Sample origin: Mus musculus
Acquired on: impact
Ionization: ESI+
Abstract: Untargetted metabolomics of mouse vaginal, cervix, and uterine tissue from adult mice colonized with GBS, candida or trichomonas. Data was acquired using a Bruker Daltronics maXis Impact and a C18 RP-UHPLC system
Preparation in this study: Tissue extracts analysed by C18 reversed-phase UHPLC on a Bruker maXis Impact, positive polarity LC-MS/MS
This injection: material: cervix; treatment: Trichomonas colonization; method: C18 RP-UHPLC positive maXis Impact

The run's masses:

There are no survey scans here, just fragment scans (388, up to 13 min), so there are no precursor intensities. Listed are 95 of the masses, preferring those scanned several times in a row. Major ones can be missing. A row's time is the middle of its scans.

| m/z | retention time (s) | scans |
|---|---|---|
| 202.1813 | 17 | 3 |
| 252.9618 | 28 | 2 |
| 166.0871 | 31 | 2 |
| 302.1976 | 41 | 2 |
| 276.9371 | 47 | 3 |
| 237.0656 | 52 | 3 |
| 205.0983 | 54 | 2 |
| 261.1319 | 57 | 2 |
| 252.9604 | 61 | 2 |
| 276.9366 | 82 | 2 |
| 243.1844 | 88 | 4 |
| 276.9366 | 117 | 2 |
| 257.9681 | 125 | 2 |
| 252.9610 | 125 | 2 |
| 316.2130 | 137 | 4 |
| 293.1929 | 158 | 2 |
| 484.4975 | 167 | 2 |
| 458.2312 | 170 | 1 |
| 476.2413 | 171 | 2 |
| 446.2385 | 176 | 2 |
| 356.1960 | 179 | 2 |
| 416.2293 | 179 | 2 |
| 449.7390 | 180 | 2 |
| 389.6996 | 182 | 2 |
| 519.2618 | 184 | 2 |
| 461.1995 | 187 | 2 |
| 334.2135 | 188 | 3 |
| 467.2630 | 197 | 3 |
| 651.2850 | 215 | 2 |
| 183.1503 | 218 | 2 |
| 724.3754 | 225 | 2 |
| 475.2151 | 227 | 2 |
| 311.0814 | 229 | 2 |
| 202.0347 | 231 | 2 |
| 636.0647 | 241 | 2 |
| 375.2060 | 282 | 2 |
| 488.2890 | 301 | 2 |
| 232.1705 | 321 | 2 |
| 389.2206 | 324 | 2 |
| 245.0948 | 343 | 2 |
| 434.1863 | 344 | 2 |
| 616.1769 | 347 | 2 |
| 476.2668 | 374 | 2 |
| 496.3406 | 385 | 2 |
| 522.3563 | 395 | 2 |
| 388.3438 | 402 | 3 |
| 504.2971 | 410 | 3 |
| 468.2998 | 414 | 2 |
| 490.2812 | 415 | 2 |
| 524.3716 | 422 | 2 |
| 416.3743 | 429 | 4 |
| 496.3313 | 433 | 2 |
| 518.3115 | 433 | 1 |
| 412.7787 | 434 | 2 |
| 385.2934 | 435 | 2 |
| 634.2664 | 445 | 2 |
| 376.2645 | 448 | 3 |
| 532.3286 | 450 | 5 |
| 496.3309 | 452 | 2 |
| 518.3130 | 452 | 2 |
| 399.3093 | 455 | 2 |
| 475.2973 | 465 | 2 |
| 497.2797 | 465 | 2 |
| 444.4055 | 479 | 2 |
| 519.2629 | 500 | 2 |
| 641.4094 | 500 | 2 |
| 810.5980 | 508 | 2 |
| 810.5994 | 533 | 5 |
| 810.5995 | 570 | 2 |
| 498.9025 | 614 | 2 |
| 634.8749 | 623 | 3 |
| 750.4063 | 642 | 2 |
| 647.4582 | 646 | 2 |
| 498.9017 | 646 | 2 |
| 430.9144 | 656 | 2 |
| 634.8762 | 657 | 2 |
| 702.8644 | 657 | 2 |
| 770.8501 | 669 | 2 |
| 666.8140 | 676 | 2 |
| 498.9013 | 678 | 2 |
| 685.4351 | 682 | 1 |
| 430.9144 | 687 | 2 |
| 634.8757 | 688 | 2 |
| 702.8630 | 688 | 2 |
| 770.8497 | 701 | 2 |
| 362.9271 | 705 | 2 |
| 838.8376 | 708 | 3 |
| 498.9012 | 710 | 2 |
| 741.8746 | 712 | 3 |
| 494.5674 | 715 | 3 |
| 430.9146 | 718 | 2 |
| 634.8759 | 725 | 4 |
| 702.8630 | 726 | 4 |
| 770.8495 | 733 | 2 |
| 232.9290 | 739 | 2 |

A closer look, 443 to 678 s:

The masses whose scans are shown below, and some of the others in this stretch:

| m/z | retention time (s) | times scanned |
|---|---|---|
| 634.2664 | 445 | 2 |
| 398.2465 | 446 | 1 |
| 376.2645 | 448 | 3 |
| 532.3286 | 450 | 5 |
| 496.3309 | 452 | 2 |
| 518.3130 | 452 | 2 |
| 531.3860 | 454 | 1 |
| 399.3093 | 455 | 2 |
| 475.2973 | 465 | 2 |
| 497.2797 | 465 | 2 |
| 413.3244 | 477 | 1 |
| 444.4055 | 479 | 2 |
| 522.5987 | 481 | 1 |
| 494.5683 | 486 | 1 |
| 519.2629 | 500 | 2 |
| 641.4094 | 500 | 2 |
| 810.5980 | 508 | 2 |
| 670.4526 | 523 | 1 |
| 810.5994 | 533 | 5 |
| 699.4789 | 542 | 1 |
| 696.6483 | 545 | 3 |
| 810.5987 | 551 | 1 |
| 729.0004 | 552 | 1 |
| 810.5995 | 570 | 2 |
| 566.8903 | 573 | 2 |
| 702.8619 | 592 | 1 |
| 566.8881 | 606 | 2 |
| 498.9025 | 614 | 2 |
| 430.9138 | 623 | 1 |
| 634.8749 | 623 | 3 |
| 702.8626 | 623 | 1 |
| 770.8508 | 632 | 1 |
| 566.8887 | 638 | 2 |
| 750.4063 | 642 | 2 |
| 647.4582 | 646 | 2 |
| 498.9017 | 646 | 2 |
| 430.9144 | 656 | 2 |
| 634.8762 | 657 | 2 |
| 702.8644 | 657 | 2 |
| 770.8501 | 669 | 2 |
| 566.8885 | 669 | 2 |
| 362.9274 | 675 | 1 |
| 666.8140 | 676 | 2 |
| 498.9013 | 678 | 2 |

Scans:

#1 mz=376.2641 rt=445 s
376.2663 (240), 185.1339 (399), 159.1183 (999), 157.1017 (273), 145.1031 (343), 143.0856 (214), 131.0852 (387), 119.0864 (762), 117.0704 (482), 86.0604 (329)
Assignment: Ion C26H34NO+, likely [M+H]+ of C26H33NO; structure open. (p = 0.86).
Peaks: m/z 86.0604 C4H8NO+; m/z 117.0704 C9H9+; m/z 119.0864 C9H11+; m/z 131.0852 C10H11+; m/z 143.0856 C11H11+; m/z 157.1017 C12H13+; m/z 159.1183 C12H15+; m/z 185.1339 C14H17+; m/z 376.2663 C26H34NO+ (precursor)

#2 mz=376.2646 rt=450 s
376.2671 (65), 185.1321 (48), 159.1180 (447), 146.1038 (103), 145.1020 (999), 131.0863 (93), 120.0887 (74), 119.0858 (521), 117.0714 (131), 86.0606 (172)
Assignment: Ion C26H34NO+, likely [M+H]+ of C26H33NO; structure open. (p = 0.88).
Peaks: m/z 86.0606 C4H8NO+; m/z 117.0714 C9H9+; m/z 119.0858 C9H11+; m/z 131.0863 C10H11+; m/z 145.1020 C11H13+; m/z 159.1180 C12H15+; m/z 185.1321 C14H17+; m/z 376.2671 C26H34NO+ (precursor)

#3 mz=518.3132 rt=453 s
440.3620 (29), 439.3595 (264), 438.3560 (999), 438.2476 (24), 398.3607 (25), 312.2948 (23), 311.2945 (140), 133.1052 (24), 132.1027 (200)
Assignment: Ion C24H49NNaO7S+, likely [M+Na]+ of C24H49NO7S; structure open. (p = 0.89).
Peaks: m/z 132.1027 C6H14NO2+; m/z 311.2945 C20H39O2+; m/z 438.3560 C24H49NNaO4+ (loss of SO3)
Ranked candidates for C24H49NO7S [M+Na]+: CCCCCCCCCCCCCCCCCC(=O)OCCN(CCO)CCOS(=O)(=O)O (in silico) (21%); something else (79%)

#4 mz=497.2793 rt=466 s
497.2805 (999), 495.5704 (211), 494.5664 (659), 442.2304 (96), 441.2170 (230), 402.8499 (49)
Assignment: Ion formula probably C24H41N4O5S+. A better scan would help confirm this.

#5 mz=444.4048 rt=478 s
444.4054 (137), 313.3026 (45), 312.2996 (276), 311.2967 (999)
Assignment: Ion formula probably C26H54NO4+. (p = 0.68).
Peaks: m/z 311.2967 C20H39O2+; m/z 444.4054 C26H54NO4+ (precursor)
Ranked candidates for C26H54NO4 [M]+: CCCCCCCCCCCCCCCCCC(=O)OCC[N+](C)(C)CCOCCO (in silico) (11%); something else (89%)

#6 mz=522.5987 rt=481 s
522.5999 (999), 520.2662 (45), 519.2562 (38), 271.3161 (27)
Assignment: Ion formula C36H76N+; adduct and structure open.

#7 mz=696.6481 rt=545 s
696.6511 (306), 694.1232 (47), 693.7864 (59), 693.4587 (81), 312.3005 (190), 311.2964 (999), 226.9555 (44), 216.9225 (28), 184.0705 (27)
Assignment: Ion formula probably C43H86NO5+. (p = 0.61).
Peaks: m/z 311.2964 C20H39O2+; m/z 696.6511 C43H86NO5+ (precursor)
Ranked candidates for C43H86NO5 [M]+: 2-hydroxyethyl-methyl-bis(2-octadecanoyloxyethyl)azanium, CCCCCCCCCCCCCCCCCC(=O)OCC[N+](C)(CCO)CCOC(=O)CCCCCCCCCCCCCCCCC (48%); something else (52%)

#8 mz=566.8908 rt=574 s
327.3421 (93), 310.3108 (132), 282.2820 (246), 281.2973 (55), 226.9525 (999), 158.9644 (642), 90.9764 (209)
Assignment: Reads as salt cluster ion. (p = 0.82)

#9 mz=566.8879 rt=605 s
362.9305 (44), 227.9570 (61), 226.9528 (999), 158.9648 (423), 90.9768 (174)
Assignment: Reads as salt cluster ion. (p = 0.80)

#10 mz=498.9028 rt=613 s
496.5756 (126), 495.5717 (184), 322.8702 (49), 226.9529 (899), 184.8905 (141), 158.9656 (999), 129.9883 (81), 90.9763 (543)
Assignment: Reads as salt cluster ion. (p = 0.96)

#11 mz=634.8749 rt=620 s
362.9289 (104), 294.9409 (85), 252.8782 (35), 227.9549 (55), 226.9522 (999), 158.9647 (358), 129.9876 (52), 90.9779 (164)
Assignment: Reads as salt cluster ion. (p = 0.80)

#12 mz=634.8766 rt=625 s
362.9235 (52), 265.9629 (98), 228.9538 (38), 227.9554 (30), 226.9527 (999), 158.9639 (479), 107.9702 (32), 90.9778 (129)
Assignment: Reads as salt cluster ion. (p = 0.80)

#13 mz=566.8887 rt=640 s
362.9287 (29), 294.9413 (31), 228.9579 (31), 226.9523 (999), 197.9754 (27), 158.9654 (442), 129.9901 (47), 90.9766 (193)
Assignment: Reads as salt cluster ion. (p = 0.80)

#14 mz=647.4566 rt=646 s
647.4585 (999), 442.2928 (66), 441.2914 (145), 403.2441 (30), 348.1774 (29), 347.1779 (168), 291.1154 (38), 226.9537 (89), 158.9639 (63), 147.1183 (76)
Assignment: Ion C42H64O3P+, likely [M+H]+ of C42H63O3P; structure open. (p = 0.91). Likely class: Benzene and substituted derivatives. A better scan would help confirm this.
Peaks: m/z 147.1183 C11H15+; m/z 291.1154 C16H20O3P+; m/z 347.1779 C20H28O3P+; m/z 647.4585 C42H64O3P+ (precursor)

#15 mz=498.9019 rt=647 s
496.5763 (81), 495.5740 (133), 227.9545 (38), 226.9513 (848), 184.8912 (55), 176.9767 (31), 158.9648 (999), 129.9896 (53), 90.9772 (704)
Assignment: Reads as salt cluster ion. (p = 0.96)

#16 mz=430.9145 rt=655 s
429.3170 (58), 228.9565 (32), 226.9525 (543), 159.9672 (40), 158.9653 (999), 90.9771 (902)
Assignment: Reads as salt cluster ion. (p = 0.84)

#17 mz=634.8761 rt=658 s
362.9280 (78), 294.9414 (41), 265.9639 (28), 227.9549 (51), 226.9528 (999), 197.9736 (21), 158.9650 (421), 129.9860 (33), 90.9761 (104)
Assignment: Reads as salt cluster ion. (p = 0.80)

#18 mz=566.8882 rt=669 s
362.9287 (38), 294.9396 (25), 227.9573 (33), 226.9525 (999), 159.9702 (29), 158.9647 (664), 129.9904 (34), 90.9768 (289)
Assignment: Reads as salt cluster ion. (p = 0.80)

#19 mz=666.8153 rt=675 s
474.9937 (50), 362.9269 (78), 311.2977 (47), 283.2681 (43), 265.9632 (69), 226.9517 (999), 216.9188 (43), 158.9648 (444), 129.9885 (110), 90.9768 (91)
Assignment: Reads as inorganic or metal-containing ion. (p = 0.80)

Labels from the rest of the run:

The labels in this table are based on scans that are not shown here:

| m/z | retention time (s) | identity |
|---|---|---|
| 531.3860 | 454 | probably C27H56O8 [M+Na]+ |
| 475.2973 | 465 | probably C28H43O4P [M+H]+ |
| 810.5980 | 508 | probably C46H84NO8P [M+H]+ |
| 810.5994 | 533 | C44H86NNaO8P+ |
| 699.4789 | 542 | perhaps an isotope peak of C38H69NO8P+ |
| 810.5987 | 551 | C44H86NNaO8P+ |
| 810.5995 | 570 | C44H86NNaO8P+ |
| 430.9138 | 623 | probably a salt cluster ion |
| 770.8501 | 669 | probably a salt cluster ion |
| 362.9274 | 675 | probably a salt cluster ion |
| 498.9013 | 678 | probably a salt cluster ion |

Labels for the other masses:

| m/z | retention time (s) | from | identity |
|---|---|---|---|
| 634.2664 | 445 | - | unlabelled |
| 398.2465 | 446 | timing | probably [M+Na]+ of the molecule that gives 376.2645 (C26H33NO) |
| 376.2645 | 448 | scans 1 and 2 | probably C26H33NO [M+H]+ |
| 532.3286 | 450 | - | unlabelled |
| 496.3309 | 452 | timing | probably [M+H]+ of the molecule that gives 518.3130 (C24H49NO7S) |
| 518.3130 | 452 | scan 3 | probably C24H49NO7S [M+Na]+ |
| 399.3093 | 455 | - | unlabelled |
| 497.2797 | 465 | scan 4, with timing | tentatively C24H41N4O5S+, though it may just be [M+Na]+ of the molecule that gives 475.2973 (C28H43O4P) |
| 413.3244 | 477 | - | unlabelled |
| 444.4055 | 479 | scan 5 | tentatively C26H54NO4+ |
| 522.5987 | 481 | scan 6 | probably C36H76N+ |
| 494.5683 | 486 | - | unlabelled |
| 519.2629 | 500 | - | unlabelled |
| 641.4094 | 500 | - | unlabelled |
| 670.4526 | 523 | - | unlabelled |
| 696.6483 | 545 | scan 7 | tentatively C43H86NO5+ |
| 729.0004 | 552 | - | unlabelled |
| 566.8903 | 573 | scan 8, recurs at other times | probably a salt cluster ion (perhaps background, or a peak's tail) |
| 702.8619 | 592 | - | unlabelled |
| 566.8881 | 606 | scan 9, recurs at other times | probably a salt cluster ion (perhaps background, or a peak's tail) |
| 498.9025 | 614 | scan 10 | probably a salt cluster ion |
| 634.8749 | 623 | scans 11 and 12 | probably a salt cluster ion |
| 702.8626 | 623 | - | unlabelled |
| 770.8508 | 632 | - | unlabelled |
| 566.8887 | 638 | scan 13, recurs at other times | probably a salt cluster ion (perhaps background, or a peak's tail) |
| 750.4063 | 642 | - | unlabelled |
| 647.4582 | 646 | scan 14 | probably C42H63O3P [M+H]+ |
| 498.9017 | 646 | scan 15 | probably a salt cluster ion |
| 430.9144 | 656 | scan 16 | probably a salt cluster ion |
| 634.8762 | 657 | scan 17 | probably a salt cluster ion |
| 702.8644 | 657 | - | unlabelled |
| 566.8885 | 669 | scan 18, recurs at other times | probably a salt cluster ion (perhaps background, or a peak's tail) |
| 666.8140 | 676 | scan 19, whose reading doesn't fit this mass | unlabelled |

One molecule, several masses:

- At 448 s, 2 masses probably come from one molecule, C26H33NO: 376.2645 [M+H]+ and 398.2465 [M+Na]+.
- At 452 s, 2 masses probably come from one molecule, C24H49NO7S: 518.3130 [M+Na]+ and 496.3309 [M+H]+.